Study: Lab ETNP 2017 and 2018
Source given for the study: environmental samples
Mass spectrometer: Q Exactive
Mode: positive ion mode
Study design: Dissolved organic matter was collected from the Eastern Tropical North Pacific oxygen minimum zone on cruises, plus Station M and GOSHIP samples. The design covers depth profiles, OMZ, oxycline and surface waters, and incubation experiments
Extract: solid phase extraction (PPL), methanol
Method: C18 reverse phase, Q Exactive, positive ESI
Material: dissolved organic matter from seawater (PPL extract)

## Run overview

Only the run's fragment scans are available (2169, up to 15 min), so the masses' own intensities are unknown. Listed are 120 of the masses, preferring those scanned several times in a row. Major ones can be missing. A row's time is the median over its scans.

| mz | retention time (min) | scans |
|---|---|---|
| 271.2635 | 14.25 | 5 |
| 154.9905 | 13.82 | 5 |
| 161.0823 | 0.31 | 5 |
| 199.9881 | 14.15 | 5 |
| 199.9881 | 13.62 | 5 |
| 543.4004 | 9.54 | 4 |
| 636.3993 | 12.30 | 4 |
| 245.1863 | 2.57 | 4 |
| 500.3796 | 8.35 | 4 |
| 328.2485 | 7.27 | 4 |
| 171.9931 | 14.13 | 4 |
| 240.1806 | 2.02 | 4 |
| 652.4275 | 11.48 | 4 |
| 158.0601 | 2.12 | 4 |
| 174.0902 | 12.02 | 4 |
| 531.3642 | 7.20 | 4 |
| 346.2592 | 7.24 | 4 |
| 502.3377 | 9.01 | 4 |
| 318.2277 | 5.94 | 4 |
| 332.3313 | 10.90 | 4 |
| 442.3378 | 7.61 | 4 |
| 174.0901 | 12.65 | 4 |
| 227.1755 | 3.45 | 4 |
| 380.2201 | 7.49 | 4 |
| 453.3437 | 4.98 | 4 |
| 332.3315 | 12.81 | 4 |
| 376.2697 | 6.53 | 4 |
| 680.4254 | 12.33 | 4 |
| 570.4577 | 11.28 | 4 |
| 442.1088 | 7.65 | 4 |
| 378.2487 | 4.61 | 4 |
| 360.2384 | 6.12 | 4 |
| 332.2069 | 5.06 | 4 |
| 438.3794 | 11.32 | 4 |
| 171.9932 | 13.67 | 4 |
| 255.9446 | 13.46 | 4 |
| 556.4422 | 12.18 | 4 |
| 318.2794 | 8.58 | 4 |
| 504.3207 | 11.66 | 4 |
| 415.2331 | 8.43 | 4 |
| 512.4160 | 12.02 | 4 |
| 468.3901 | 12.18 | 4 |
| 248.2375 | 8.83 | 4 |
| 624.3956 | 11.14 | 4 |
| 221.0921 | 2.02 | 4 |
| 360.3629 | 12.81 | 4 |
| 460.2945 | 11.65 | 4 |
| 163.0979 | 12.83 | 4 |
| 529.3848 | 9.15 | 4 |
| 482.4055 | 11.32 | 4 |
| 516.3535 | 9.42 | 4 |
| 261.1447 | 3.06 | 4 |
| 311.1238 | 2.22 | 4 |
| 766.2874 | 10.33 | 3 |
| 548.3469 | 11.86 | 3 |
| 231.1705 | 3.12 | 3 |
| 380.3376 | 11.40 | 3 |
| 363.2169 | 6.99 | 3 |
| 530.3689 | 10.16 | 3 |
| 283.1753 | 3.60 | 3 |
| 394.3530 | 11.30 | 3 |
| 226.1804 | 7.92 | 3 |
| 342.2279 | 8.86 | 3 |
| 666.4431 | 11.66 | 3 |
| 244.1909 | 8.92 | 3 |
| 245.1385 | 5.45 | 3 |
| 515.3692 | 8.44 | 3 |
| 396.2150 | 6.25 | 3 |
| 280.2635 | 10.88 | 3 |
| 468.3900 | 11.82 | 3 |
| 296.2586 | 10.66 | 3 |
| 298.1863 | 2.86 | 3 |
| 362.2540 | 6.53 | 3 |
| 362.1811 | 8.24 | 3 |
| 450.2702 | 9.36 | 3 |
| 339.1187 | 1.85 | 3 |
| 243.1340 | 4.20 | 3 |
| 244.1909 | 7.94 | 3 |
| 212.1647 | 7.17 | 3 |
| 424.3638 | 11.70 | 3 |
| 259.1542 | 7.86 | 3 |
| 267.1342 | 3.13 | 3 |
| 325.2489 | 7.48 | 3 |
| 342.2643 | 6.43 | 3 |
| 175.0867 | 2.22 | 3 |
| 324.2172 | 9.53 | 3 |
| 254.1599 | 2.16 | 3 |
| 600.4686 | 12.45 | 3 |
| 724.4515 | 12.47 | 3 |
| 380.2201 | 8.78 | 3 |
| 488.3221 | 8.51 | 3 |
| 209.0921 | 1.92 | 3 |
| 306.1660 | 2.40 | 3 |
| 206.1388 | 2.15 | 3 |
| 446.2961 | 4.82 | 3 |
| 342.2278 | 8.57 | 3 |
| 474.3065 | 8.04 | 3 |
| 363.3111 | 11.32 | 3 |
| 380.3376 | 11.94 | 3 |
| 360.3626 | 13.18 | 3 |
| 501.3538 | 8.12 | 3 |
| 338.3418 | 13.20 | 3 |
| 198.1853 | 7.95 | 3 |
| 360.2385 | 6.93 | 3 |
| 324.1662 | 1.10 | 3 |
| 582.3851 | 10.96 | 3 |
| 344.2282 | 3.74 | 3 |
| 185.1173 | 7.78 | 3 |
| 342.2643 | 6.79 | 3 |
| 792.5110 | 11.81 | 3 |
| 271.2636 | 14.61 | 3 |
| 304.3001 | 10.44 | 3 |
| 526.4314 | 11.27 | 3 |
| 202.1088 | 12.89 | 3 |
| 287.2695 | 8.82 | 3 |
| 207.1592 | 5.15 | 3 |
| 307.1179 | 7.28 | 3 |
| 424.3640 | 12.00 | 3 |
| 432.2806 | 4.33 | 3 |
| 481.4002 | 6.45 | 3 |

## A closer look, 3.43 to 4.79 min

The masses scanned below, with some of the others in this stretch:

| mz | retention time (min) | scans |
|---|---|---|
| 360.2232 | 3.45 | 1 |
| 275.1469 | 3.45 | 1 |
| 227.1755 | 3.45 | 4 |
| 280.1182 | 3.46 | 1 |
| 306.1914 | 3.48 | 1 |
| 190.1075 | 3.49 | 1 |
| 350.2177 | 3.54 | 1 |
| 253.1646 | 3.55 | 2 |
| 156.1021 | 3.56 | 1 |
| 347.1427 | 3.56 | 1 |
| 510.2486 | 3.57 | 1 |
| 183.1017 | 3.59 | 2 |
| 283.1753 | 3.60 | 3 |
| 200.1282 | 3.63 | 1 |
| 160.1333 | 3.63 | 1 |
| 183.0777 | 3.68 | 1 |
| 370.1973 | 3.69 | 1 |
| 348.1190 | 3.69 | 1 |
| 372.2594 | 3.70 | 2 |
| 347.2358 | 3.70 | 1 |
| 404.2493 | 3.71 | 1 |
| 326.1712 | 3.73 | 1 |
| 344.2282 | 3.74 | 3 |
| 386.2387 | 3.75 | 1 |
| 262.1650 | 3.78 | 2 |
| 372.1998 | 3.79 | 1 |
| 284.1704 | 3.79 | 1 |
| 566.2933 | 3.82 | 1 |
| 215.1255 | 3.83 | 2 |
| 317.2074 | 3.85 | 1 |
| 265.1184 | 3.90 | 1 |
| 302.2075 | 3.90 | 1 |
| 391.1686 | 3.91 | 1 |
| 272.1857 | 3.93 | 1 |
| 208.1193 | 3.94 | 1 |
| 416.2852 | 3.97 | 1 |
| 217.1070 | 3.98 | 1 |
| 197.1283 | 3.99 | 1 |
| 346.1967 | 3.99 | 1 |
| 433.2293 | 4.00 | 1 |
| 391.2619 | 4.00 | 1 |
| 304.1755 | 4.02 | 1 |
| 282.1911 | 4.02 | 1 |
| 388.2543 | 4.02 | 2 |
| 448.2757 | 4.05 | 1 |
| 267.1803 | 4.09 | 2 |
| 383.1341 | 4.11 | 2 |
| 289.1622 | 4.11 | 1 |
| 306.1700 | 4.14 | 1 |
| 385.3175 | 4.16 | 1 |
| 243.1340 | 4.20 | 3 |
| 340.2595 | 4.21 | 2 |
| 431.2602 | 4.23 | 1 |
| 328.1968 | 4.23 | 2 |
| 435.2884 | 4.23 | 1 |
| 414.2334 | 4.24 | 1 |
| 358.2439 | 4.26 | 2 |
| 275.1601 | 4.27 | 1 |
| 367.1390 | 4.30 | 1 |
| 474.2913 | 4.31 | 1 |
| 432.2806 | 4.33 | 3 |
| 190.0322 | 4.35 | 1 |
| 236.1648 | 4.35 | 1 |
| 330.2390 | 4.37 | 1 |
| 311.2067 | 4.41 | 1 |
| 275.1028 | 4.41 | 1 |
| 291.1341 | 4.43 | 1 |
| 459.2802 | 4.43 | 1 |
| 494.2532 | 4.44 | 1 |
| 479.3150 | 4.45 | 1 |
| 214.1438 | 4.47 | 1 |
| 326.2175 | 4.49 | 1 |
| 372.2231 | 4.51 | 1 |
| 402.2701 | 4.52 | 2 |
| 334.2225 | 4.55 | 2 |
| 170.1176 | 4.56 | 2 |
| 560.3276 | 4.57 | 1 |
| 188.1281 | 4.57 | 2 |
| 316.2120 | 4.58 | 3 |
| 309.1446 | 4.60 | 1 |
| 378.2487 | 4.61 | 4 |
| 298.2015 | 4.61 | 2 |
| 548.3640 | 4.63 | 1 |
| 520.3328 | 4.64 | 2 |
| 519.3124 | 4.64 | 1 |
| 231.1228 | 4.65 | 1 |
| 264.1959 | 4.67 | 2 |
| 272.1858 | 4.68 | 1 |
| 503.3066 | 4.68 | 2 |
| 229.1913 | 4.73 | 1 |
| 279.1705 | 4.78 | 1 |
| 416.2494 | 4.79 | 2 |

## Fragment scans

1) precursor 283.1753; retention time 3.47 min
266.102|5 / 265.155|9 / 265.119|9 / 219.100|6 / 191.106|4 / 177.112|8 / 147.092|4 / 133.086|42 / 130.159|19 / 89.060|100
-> Tentative composition C12H27O7+. Another ion of the same compound would help confirm this. Estimated probability 0.73.
Annotated peaks: 177.112 C8H17O4+ (loss of C4H10O3); 133.086 C6H13O3+ (loss of C6H14O4); 89.060 C4H9O2+ (loss of C8H18O5)

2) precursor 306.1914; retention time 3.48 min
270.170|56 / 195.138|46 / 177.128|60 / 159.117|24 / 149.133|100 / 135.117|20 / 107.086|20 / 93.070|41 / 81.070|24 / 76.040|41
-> Ion formula C14H28NO6+; adduct and structure open. Estimated probability 0.96. Class: Carboxylic acids and derivatives.
Annotated peaks: 270.170 C14H24NO4+ (loss of 2 H2O); 195.138 C12H19O2+; 177.128 C12H17O+; 159.117 C12H15+; 149.133 C11H17+; 135.117 C10H15+; 107.086 C8H11+; 93.070 C7H9+; 81.070 C6H9+; 76.040 C2H6NO2+

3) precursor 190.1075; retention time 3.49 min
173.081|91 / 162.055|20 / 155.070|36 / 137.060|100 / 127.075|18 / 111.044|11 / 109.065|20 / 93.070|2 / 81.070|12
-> Ion formula C8H16NO4+; adduct and structure open. Estimated probability 1.00.
Annotated peaks: 173.081 C8H13O4+ (loss of NH3); 155.070 C8H11O3+ (loss of H2O + NH3); 137.060 C8H9O2+ (loss of 2 H2O + NH3); 127.075 C7H11O2+ (loss of CH5NO2); 111.044 C6H7O2+; 109.065 C7H9O+; 81.070 C6H9+ (loss of C2H7NO4)

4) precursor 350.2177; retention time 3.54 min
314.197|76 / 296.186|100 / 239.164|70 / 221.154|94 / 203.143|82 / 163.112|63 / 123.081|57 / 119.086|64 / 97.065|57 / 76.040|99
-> Ion formula C16H32NO7+; adduct and structure open. Estimated probability 0.94.
Annotated peaks: 314.197 C16H28NO5+ (loss of 2 H2O); 296.186 C16H26NO4+ (loss of 3 H2O); 239.164 C14H23O3+; 221.154 C14H21O2+; 203.143 C14H19O+; 163.112 C11H15O+; 123.081 C8H11O+; 119.086 C9H11+; 97.065 C6H9O+; 76.040 C2H6NO2+

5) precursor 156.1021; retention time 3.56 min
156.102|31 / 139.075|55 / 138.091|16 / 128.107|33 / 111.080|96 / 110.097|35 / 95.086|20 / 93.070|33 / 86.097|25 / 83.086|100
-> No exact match. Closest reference: Norepinephrine, NCC(O)c1ccc(O)c(O)c1 ([M+H-H2O]+ 152.0706), shifted by +4.0313 (+H4). That gives C8H14NO2+. The scaffold is a hypothesis.
Annotated peaks: 156.102 C8H14NO2+ precursor; 139.075 C8H11O2+ (loss of NH3); 138.091 C8H12NO+ (loss of H2O); 128.107 C7H14NO+ (loss of CO); 111.080 C7H11O+ (loss of CH3NO); 110.097 C7H12N+ (loss of CH2O2); 95.086 C7H11+ (loss of CH3NO2); 93.070 C7H9+ (loss of CH5NO2); 83.086 C6H11+ (loss of C2H3NO2)

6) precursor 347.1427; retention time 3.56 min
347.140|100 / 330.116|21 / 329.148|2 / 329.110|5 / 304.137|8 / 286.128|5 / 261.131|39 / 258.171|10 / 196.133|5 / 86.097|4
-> Precursor loses NH3 to 330.116, HNCO to 304.137. Ranked ion formulas (unconfirmed): C18H23N2O3S+, score 0.85; C12H24N2NaO8+, score 0.14. If right, neutral C18H22N2O3S, [M+H]+. Under C18H23N2O3S+: fragment formulas: 330.116 C18H20NO3S+, 304.137 C17H22NO2S+, 261.131 C16H21OS+, 196.133 C11H18NO2+, 86.097 C5H12N+. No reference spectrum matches.

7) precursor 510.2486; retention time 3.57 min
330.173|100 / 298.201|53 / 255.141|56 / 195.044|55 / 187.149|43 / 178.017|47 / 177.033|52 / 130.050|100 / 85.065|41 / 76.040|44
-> Fragments with one fitting formula: 130.050 C5H8NO3+, 85.065 C5H9O+, 76.040 C2H6NO2+. Ranked ion formulas (unconfirmed): C21H40N3O9S+, score 0.08. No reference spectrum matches.

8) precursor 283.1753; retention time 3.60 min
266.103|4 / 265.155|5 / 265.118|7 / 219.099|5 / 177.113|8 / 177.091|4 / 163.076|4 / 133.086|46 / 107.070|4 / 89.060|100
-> [M+H]+ of C12H26O7, probably Hexaethylene glycol, OCCOCCOCCOCCOCCOCCO. Estimated probability 0.81. Class: Organooxygen compounds.
Possible structures for C12H26O7 [M+H]+ (probability): 0.81 Hexaethylene glycol, OCCOCCOCCOCCOCCOCCO; 0.19 none of these
Annotated peaks: 177.113 C8H17O4+ (piece *CCOCCOCCOCCO); 133.086 C6H13O3+ (piece *CCOCCOCCO); 89.060 C4H9O2+ (piece *CCOCCO)

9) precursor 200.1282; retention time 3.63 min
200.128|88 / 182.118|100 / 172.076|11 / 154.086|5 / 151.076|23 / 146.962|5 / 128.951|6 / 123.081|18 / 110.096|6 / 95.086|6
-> Ion formula C10H18NO3+; adduct and structure open. Estimated probability 1.00.
Annotated peaks: 200.128 C10H18NO3+ precursor; 182.118 C10H16NO2+ (loss of H2O); 154.086 C8H12NO2+ (loss of C2H6O); 151.076 C9H11O2+; 123.081 C8H11O+ (loss of C2H7NO2); 95.086 C7H11+ (loss of C3H7NO3)

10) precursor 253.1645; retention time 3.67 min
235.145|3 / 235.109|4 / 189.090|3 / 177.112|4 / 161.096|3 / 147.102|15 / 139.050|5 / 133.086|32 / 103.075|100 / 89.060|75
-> [M+H]+ of C11H24O6, probably 2,5,8,11,14-Pentaoxahexadecan-16-ol, COCCOCCOCCOCCOCCO. Estimated probability 0.82. Class: Organooxygen compounds.
Possible structures for C11H24O6 [M+H]+ (probability): 0.82 2,5,8,11,14-Pentaoxahexadecan-16-ol, COCCOCCOCCOCCOCCO; 0.18 none of these
Annotated peaks: 147.102 C7H15O3+ (piece *CCOCCOCCOC); 133.086 C6H13O3+ (loss of C5H12O3); 103.075 C5H11O2+ (piece *CCOCCOC); 89.060 C4H9O2+ (loss of C7H16O4)

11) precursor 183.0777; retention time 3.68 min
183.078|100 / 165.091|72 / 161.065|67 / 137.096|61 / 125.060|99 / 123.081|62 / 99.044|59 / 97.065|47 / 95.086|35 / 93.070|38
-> Fragments with one fitting formula: 125.060 C7H9O2+, 99.044 C5H7O2+, 97.065 C6H9O+, 95.086 C7H11+, 93.070 C7H9+. No confident formula. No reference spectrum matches.

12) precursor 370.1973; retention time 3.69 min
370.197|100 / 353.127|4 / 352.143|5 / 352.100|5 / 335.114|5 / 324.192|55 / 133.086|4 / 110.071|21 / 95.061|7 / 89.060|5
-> Ion formula C17H28N3O6+; adduct and structure open. Estimated probability 0.99.
Annotated peaks: 370.197 C17H28N3O6+ precursor; 324.192 C16H26N3O4+ (loss of CH2O2); 133.086 C6H13O3+; 110.071 C5H8N3+; 95.061 C5H7N2+; 89.060 C4H9O2+

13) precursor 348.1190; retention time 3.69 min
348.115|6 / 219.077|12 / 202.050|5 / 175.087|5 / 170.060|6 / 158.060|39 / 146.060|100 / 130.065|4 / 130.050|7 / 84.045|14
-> Ion formula C16H18N3O6+; adduct and structure open. Estimated probability 0.99. Class: Carboxylic acids and derivatives.
Possible structures for C16H19N3O7 [M+H-H2O]+ (probability): 0.19 NC(CCC(=O)NC(CC1(O)C(=O)Nc2ccccc21)C(=O)O)C(=O)O (in silico); 0.81 none of these
Annotated peaks: 348.115 C16H18N3O6+ precursor; 219.077 C11H11N2O3+ (loss of C5H7NO3); 202.050 C11H8NO3+ (loss of C5H10N2O3); 175.087 C10H11N2O+ (loss of C6H7NO5); 170.060 C11H8NO+ (loss of C5H10N2O5); 158.060 C10H8NO+ (loss of C6H10N2O5); 146.060 C9H8NO+; 130.065 C9H8N+; 130.050 C5H8NO3+; 84.045 C4H6NO+

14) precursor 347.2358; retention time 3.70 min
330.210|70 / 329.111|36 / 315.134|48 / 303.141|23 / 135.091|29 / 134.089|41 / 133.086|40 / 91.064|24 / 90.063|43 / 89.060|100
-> Precursor loses NH3 to 330.210. Fragments with one fitting formula: 133.086 C6H13O3+, 89.060 C4H9O2+. No confident formula. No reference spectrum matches.

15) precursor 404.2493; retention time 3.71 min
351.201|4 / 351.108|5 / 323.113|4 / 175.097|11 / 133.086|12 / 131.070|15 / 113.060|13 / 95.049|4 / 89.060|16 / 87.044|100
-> Ion formula C16H38NO10+; adduct and structure open. Another ion of the same compound would help confirm this. Estimated probability 0.92.
Annotated peaks: 351.201 C16H31O8+ (loss of 2 H2O + NH3); 175.097 C8H15O4+; 133.086 C6H13O3+; 131.070 C6H11O3+; 113.060 C6H9O2+; 95.049 C6H7O+; 89.060 C4H9O2+; 87.044 C4H7O2+

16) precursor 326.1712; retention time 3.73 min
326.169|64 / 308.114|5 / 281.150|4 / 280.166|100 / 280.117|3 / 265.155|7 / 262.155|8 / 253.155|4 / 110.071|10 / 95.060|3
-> Ion C15H24N3O5+, likely [M+H]+ of C15H23N3O5; structure open. Estimated probability 0.79. Class: Carboxylic acids and derivatives.
Possible structures for C15H23N3O5 [M+H]+ (probability): 0.20 O=C(O)CCCCCCCC(=O)NC(Cc1cnc[nH]1)C(=O)O (in silico); 0.80 none of these
Annotated peaks: 326.169 C15H24N3O5+ precursor; 280.166 C14H22N3O3+ (loss of CH2O2); 265.155 C14H21N2O3+ (loss of CH3NO2); 262.155 C14H20N3O2+ (loss of CH2O2 + H2O); 253.155 C13H21N2O3+ (loss of C2H3NO2); 110.071 C5H8N3+

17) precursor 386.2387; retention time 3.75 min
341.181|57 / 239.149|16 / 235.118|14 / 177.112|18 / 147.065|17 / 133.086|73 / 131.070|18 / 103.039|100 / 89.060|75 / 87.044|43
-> Ion C16H36NO9+, likely [M+NH4]+ of C16H32O9; structure open. Estimated probability 0.96.
Possible structures for C16H32O9 [M+NH4]+ (probability): 0.14 CCOC(=O)COCCOCCOCCOCCOCCOCCO; 0.86 none of these
Annotated peaks: 341.181 C14H29O9+ (loss of C2H7N); 239.149 C10H23O6+ (loss of C6H13NO3); 177.112 C8H17O4+; 147.065 C6H11O4+; 133.086 C6H13O3+; 131.070 C6H11O3+; 103.039 C4H7O3+; 89.060 C4H9O2+; 87.044 C4H7O2+

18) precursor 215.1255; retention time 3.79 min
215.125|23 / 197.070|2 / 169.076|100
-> Ion formula C9H20NaO4+; adduct and structure open. Another ion of the same compound would help confirm this. Much of the strong signal is not assigned to this ion.

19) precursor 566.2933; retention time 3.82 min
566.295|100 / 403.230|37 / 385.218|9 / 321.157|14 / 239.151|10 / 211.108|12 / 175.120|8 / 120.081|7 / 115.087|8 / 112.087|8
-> Tentative composition C25H40N7O8+. Estimated probability 0.76.
Annotated peaks: 566.295 C25H40N7O8+ precursor; 403.230 C16H31N6O6+ (loss of C9H9NO2); 321.157 C15H21N4O4+; 239.151 C11H19N4O2+; 211.108 C10H15N2O3+; 175.120 C6H15N4O2+; 120.081 C8H10N+; 115.087 C5H11N2O+; 112.087 C5H10N3+

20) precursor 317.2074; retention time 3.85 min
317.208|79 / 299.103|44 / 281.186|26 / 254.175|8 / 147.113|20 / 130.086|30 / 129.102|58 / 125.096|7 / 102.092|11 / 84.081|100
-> Ion C15H29N2O5+, likely [M+H]+ of C15H28N2O5; structure open. Estimated probability 0.83.
Possible structures for C15H28N2O5 [M+H]+ (probability): 0.17 9-[[(1S)-5-amino-1-carboxypentyl]amino]-9-oxononanoic acid, NCCCCC(NC(=O)CCCCCCCC(=O)O)C(=O)O (in silico); 0.05 9-[[(5S)-5-amino-5-carboxypentyl]amino]-9-oxononanoic acid, NC(CCCCNC(=O)CCCCCCCC(=O)O)C(=O)O; 0.78 none of these
Annotated peaks: 317.208 C15H29N2O5+ precursor; 281.186 C15H25N2O3+ (loss of 2 H2O); 254.175 C14H24NO3+ (loss of CH5NO2); 147.113 C6H15N2O2+ (loss of C9H14O3); 130.086 C6H12NO2+ (loss of C9H17NO3); 129.102 C6H13N2O+ (loss of C9H16O4); 125.096 C8H13O+ (loss of C7H16N2O4); 102.092 C5H12NO+; 84.081 C5H10N+

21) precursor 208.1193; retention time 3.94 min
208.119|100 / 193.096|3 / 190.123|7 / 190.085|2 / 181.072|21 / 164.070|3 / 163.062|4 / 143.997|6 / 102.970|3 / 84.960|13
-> Tentative composition C9H14N5O+. The call may need more than this one scan.

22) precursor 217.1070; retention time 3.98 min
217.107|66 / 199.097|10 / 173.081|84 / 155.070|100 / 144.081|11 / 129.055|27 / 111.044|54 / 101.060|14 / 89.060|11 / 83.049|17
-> Tentatively Lactone G (AA-DEG), O=C1CCCCC(=O)OCCOCCO1 (C10H16O5, [M+H]+). Estimated probability 0.61.
Possible structures for C10H16O5 [M+H]+ (probability): 0.61 Lactone G (AA-DEG), O=C1CCCCC(=O)OCCOCCO1; 0.39 none of these
Annotated peaks: 217.107 C10H17O5+ precursor; 199.097 C10H15O4+ (loss of H2O); 173.081 C8H13O4+ (loss of C2H4O); 155.070 C8H11O3+ (loss of C2H6O2); 129.055 C6H9O3+ (loss of C4H8O2); 111.044 C6H7O2+ (loss of C4H10O3); 101.060 C5H9O2+ (loss of C5H8O3); 89.060 C4H9O2+ (loss of C6H8O3); 83.049 C5H7O+ (loss of C5H10O4)

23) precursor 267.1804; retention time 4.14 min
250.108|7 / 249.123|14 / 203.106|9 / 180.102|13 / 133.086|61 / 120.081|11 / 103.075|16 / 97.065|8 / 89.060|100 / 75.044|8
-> Ranked ion formulas (unconfirmed): C12H27O6+, score 0.60. If right, neutral C12H26O6, [M+H]+. Under C12H27O6+: peaks explained: 133.086 C6H13O3+, 103.075 C5H11O2+, 97.065 C6H9O+, 89.060 C4H9O2+, 75.044 C3H7O2+. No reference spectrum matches.

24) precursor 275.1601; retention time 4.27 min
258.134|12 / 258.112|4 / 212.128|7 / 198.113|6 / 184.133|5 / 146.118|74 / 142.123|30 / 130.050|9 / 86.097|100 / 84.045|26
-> Level 3: related to the [M+H]+ ion of gamma-Glutamylleucine, CC(C)CC(NC(=O)CCC(N)C(=O)O)C(=O)O, with +CH2 (+14.0157 Da). So [M+H]+ of C12H22N2O5. Most simply one more CH2 (methylated form or homolog), position undetermined. The scaffold is a hypothesis.
Annotated peaks: 258.134 C12H20NO5+ (loss of NH3); 212.128 C11H18NO3+ (loss of CH5NO2); 198.113 C10H16NO3+ (loss of C2H7NO2); 184.133 C10H18NO2+ (loss of C2H5NO3); 146.118 C7H16NO2+ (loss of C5H7NO3); 130.050 C5H8NO3+ (loss of C7H15NO2); 86.097 C5H12N+ (loss of C7H11NO5); 84.045 C4H6NO+ (loss of C8H17NO4)

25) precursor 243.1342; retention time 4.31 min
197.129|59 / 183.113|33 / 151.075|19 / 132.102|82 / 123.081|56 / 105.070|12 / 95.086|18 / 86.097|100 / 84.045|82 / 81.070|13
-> Ion formula C11H19N2O4+; adduct and structure open. Estimated probability 1.00. Class: Carboxylic acids and derivatives.
Annotated peaks: 197.129 C10H17N2O2+ (loss of CH2O2); 183.113 C9H15N2O2+ (loss of C2H4O2); 151.075 C9H11O2+ (loss of C2H8N2O2); 132.102 C6H14NO2+ (loss of C5H5NO2); 123.081 C8H11O+ (loss of C3H8N2O3); 105.070 C8H9+ (loss of C3H10N2O4); 95.086 C7H11+ (loss of C4H8N2O4); 86.097 C5H12N+ (loss of C6H7NO4); 84.045 C4H6NO+ (loss of C7H13NO3); 81.070 C6H9+ (loss of C5H10N2O4)

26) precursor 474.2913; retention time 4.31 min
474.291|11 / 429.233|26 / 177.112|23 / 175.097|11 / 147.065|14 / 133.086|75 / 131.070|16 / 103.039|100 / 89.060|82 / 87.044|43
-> Ion C20H44NO11+, likely [M+NH4]+ of C20H40O11; structure open. Estimated probability 0.96.
Possible structures for C20H40O11 [M+NH4]+ (probability): 0.19 CCOC(=O)COCCOCCOCCOCCOCCOCCOCCOCCO (in silico); 0.81 none of these
Annotated peaks: 474.291 C20H44NO11+ precursor; 429.233 C18H37O11+ (loss of C2H7N); 177.112 C8H17O4+; 175.097 C8H15O4+; 147.065 C6H11O4+; 133.086 C6H13O3+; 131.070 C6H11O3+; 103.039 C4H7O3+; 89.060 C4H9O2+; 87.044 C4H7O2+

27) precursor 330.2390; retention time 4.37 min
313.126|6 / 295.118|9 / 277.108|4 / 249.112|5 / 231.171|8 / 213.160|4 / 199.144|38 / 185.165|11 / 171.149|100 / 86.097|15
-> Ion C16H32N3O4+, likely [M+H]+ of C16H31N3O4; structure open. Estimated probability 0.96.
Possible structures for C16H31N3O4 [M+H]+ (probability): 0.25 Val-Val-Ile, CCC(C)C(NC(=O)C(NC(=O)C(N)C(C)C)C(C)C)C(=O)O; 0.16 Val-Val-Leu, CC(C)CC(NC(=O)C(NC(=O)C(N)C(C)C)C(C)C)C(=O)O; 0.59 none of these
Annotated peaks: 231.171 C11H23N2O3+ (loss of C5H9NO); 213.160 C11H21N2O2+ (loss of C5H11NO2); 199.144 C10H19N2O2+ (loss of C6H13NO2); 185.165 C10H21N2O+ (loss of C6H11NO3); 171.149 C9H19N2O+ (loss of C7H13NO3); 86.097 C5H12N+

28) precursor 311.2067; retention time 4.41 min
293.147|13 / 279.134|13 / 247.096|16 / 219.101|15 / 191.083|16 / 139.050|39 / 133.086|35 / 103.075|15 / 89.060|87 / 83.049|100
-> Ion C14H31O7+, likely [M+H]+ of C14H30O7; structure open. Estimated probability 0.92.
Annotated peaks: 133.086 C6H13O3+ (loss of C8H18O4); 103.075 C5H11O2+; 89.060 C4H9O2+; 83.049 C5H7O+

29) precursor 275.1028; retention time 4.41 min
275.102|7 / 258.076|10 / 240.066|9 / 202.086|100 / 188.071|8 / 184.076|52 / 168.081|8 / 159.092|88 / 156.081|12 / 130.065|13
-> Level 4: C14H14N2O4 | [M+H]+.
Annotated peaks: 275.102 C14H15N2O4+ precursor; 258.076 C14H12NO4+ (loss of NH3); 240.066 C14H10NO3+ (loss of H2O + NH3); 202.086 C12H12NO2+ (loss of C2H3NO2); 188.071 C11H10NO2+ (loss of C3H5NO2); 184.076 C12H10NO+ (loss of C2H5NO3); 168.081 C12H10N+ (loss of C2H5NO4); 159.092 C10H11N2+ (loss of C4H4O4); 156.081 C11H10N+ (loss of C3H5NO4); 130.065 C9H8N+ (loss of C5H7NO4)

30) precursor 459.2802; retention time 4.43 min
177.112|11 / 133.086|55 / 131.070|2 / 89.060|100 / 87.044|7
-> Ion formula C20H43O11+; adduct and structure open. Estimated probability 0.99. Class: Organooxygen compounds.
Annotated peaks: 177.112 C8H17O4+; 133.086 C6H13O3+; 89.060 C4H9O2+; 87.044 C4H7O2+

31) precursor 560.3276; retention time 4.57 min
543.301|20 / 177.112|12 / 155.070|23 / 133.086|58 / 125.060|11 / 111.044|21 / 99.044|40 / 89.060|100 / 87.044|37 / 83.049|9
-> Ion C24H50NO13+, likely [M+NH4]+ of C24H46O13; structure open. Estimated probability 0.97.
Annotated peaks: 543.301 C24H47O13+ (loss of NH3); 177.112 C8H17O4+; 155.070 C8H11O3+; 133.086 C6H13O3+; 125.060 C7H9O2+; 111.044 C6H7O2+; 99.044 C5H7O2+; 89.060 C4H9O2+; 87.044 C4H7O2+; 83.049 C5H7O+

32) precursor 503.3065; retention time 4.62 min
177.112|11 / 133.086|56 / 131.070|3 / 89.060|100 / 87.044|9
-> Neutral formula C22H46O12 ([M+H]+); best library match undecaethylene glycol, SMILES O(CCOCCOCCO)CCOCCOCCOCCOCCOCCOCCOCCO. Class: Organic oxygen compounds > Organooxygen compounds.
Annotated peaks: 177.112 C8H17O4+ (piece *CCOCCOCCOCCO); 133.086 C6H13O3+ (piece *CCOCCOCCO); 131.070 C6H11O3+; 89.060 C4H9O2+ (piece *CCOCCO); 87.044 C4H7O2+

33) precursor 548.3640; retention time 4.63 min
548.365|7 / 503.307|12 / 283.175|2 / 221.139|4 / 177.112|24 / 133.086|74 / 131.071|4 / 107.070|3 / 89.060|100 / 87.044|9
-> Ion C24H54NO12+, likely [M+NH4]+ of C24H50O12; structure open. Estimated probability 0.95. Class: Organooxygen compounds.
Possible structures for C24H50O12 [M+NH4]+ (probability): 0.13 CCOCCOCCOCCOCCOCCOCCOCCOCCOCCOCCOCCO (in silico); 0.87 none of these
Annotated peaks: 548.365 C24H54NO12+ precursor; 503.307 C22H47O12+ (loss of C2H7N); 177.112 C8H17O4+; 133.086 C6H13O3+; 89.060 C4H9O2+; 87.044 C4H7O2+

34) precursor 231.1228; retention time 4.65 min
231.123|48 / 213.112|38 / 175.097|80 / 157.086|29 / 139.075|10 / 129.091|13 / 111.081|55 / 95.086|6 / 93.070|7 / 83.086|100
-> Ion formula C11H19O5+; adduct and structure open. Estimated probability 0.99.
Possible structures for C11H18O5 [M+H]+ (probability): 0.24 8-(oxiran-2-ylmethoxy)-8-oxooctanoic acid, O=C(O)CCCCCCC(=O)OCC1CO1; 0.03 O=C1CCCCCCC(=O)OC(CO)CO1 (in silico); 0.73 none of these
Annotated peaks: 231.123 C11H19O5+ precursor; 213.112 C11H17O4+ (loss of H2O); 175.097 C8H15O4+ (loss of C3H4O); 157.086 C8H13O3+ (loss of C3H6O2); 139.075 C8H11O2+ (loss of C3H8O3); 129.091 C7H13O2+ (loss of C4H6O3); 111.081 C7H11O+ (loss of C4H8O4); 95.086 C7H11+ (loss of C4H8O5); 93.070 C7H9+ (loss of C4H10O5); 83.086 C6H11+ (loss of C5H8O5)

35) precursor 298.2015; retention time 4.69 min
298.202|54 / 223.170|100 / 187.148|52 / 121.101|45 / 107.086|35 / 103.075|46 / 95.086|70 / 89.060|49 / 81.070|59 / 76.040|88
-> Ion formula C16H28NO4+; adduct and structure open. Estimated probability 1.00. Class: Carboxylic acids and derivatives.
Annotated peaks: 298.202 C16H28NO4+ precursor; 223.170 C14H23O2+ (loss of C2H5NO2); 187.148 C14H19+; 121.101 C9H13+ (loss of C7H15NO4); 107.086 C8H11+ (loss of C8H17NO4); 103.075 C5H11O2+ (loss of C11H17NO2); 95.086 C7H11+; 81.070 C6H9+; 76.040 C2H6NO2+

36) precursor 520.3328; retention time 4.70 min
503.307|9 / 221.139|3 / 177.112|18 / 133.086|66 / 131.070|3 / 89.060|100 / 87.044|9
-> Appears at about the same time as scan 32, and the two masses fit one molecule, C22H46O12, as [M+H]+ there and [M+NH4]+ here. [M+NH4]+, C22H46O12, OCCOCCOCCOCCOCCOCCOCCOCCOCCOCCOCCO, undecaethylene glycol [level 2]. (Organic oxygen compounds / Organooxygen compounds).
Annotated peaks: 503.307 C22H47O12+ (loss of NH3); 221.139 C10H21O5+ (piece *CCOCCOCCOCCOCCO); 177.112 C8H17O4+ (piece *CCOCCOCCOCCO); 133.086 C6H13O3+ (piece *CCOCCOCCO); 131.070 C6H11O3+; 89.060 C4H9O2+ (piece *CCOCCO); 87.044 C4H7O2+

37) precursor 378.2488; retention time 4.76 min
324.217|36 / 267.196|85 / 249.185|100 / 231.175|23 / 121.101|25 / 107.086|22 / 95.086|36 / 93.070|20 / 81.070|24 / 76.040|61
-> Ion C18H36NO7+, likely [M+H]+ of C18H35NO7; structure open. Estimated probability 0.86. Class: Carboxylic acids and derivatives.
Annotated peaks: 324.217 C18H30NO4+ (loss of 3 H2O); 267.196 C16H27O3+; 249.185 C16H25O2+; 231.175 C16H23O+; 121.101 C9H13+; 107.086 C8H11+; 95.086 C7H11+; 93.070 C7H9+; 81.070 C6H9+; 76.040 C2H6NO2+

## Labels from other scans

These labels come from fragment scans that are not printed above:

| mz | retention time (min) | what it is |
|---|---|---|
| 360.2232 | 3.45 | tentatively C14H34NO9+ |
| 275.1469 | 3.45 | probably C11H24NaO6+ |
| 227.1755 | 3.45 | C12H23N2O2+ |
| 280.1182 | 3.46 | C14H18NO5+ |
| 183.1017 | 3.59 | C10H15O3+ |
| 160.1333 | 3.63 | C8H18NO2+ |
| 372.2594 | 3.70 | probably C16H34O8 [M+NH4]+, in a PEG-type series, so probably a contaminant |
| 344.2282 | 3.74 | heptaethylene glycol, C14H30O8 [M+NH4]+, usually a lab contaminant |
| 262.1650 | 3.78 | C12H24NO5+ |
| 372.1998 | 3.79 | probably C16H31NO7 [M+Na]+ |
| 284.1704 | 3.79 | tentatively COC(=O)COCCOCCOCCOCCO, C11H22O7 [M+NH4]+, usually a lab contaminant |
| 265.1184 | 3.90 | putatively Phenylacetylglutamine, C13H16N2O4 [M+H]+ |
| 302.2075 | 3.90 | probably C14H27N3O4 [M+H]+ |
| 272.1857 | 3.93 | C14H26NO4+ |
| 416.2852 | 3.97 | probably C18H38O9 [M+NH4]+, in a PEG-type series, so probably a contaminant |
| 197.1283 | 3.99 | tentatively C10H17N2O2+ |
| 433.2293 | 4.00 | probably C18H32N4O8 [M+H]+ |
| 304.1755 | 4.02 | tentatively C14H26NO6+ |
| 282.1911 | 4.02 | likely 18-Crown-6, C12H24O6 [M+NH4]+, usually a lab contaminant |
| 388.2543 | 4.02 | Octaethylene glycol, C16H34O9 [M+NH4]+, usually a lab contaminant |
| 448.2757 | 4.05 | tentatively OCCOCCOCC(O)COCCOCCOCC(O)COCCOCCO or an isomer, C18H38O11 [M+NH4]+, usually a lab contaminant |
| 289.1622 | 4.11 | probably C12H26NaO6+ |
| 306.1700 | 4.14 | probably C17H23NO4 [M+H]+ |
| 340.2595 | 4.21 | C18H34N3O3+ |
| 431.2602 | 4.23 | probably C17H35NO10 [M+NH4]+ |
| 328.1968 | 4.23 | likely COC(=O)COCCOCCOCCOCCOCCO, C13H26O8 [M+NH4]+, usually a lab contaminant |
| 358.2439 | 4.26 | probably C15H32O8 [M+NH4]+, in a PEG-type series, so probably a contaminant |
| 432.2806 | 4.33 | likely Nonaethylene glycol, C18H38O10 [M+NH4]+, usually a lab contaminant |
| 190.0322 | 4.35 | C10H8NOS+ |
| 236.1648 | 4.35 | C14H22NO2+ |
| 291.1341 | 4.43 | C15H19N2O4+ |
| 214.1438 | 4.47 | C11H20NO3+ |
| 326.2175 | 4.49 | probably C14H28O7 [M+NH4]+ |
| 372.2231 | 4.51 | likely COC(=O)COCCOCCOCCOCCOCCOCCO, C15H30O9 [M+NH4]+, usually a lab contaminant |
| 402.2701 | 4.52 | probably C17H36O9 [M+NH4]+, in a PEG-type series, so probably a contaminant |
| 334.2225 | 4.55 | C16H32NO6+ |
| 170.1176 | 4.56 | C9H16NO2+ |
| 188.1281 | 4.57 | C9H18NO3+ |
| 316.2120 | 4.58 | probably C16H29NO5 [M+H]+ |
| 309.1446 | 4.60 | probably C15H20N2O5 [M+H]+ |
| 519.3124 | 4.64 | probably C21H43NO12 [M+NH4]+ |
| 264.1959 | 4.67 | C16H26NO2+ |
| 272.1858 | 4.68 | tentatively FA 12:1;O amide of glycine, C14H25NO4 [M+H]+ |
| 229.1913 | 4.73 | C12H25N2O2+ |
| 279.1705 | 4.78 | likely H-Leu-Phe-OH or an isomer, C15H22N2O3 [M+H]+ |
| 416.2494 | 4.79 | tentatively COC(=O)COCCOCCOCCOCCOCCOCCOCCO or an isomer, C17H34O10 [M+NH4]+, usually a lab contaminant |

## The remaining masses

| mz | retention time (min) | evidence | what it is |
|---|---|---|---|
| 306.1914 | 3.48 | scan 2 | C14H28NO6+ |
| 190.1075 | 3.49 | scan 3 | C8H16NO4+ |
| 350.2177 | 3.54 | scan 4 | C16H32NO7+ |
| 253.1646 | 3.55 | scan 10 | likely 2,5,8,11,14-Pentaoxahexadecan-16-ol, C11H24O6 [M+H]+, usually a lab contaminant |
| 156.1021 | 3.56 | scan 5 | C8H14NO2+ |
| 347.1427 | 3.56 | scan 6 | unlabelled |
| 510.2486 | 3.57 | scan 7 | unlabelled |
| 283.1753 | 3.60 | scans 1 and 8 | likely Hexaethylene glycol, C12H26O7 [M+H]+, usually a lab contaminant |
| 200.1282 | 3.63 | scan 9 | C10H18NO3+ |
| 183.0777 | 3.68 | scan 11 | unlabelled |
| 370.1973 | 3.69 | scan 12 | C17H28N3O6+ |
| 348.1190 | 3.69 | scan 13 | C16H18N3O6+ |
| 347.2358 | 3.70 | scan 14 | unlabelled |
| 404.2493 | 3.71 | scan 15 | probably C16H38NO10+ |
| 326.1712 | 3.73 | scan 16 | probably C15H23N3O5 [M+H]+ |
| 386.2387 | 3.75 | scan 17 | probably C16H32O9 [M+NH4]+ |
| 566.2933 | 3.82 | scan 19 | tentatively C25H40N7O8+ |
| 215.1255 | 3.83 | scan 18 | probably C9H20NaO4+ (the spectrum may be mixed) |
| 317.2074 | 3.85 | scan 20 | probably C15H28N2O5 [M+H]+ |
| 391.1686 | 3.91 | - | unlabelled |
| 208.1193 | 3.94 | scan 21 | tentatively C9H14N5O+ |
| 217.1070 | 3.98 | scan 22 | tentatively Lactone G (AA-DEG), C10H16O5 [M+H]+, usually a lab contaminant |
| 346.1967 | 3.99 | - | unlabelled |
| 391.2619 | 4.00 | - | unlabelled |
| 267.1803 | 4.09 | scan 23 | unlabelled |
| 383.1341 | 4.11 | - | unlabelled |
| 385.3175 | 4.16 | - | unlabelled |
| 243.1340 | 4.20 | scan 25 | C11H19N2O4+ |
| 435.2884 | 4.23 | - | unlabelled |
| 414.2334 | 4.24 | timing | probably [M+H]+ of the molecule that gives 431.2602 (C17H35NO10) |
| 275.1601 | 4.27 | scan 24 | probably C12H22N2O5 [M+H]+ |
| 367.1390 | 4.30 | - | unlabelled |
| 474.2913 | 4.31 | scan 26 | probably C20H40O11 [M+NH4]+ |
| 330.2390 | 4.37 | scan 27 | probably C16H31N3O4 [M+H]+ |
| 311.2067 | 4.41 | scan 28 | probably C14H30O7 [M+H]+ |
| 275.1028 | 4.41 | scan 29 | probably C14H14N2O4 [M+H]+ |
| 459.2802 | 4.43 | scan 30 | C20H43O11+, in a PEG-type series, so probably a contaminant |
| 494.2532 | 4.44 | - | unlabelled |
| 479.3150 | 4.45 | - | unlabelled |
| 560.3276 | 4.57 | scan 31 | probably C24H46O13 [M+NH4]+, in a PEG-type series, so probably a contaminant |
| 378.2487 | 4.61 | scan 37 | probably C18H35NO7 [M+H]+ |
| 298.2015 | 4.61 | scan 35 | C16H28NO4+ |
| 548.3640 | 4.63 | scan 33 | probably C24H50O12 [M+NH4]+, in a PEG-type series, so probably a contaminant |
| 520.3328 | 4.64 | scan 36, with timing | probably [M+NH4]+ of the molecule that gives 503.3066 (putatively undecaethylene glycol), usually a lab contaminant |
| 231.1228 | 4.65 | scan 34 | C11H19O5+ |
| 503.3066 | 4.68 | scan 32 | putatively undecaethylene glycol, C22H46O12 [M+H]+, usually a lab contaminant |

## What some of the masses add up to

- At 4.23 min, 2 masses probably come from one molecule, C17H35NO10: 431.2602 [M+NH4]+ and 414.2334 [M+H]+.
- At 4.68 min, 2 masses probably come from one molecule, putatively undecaethylene glycol (C22H46O12), usually a lab contaminant: 503.3066 [M+H]+ and 520.3328 [M+NH4]+.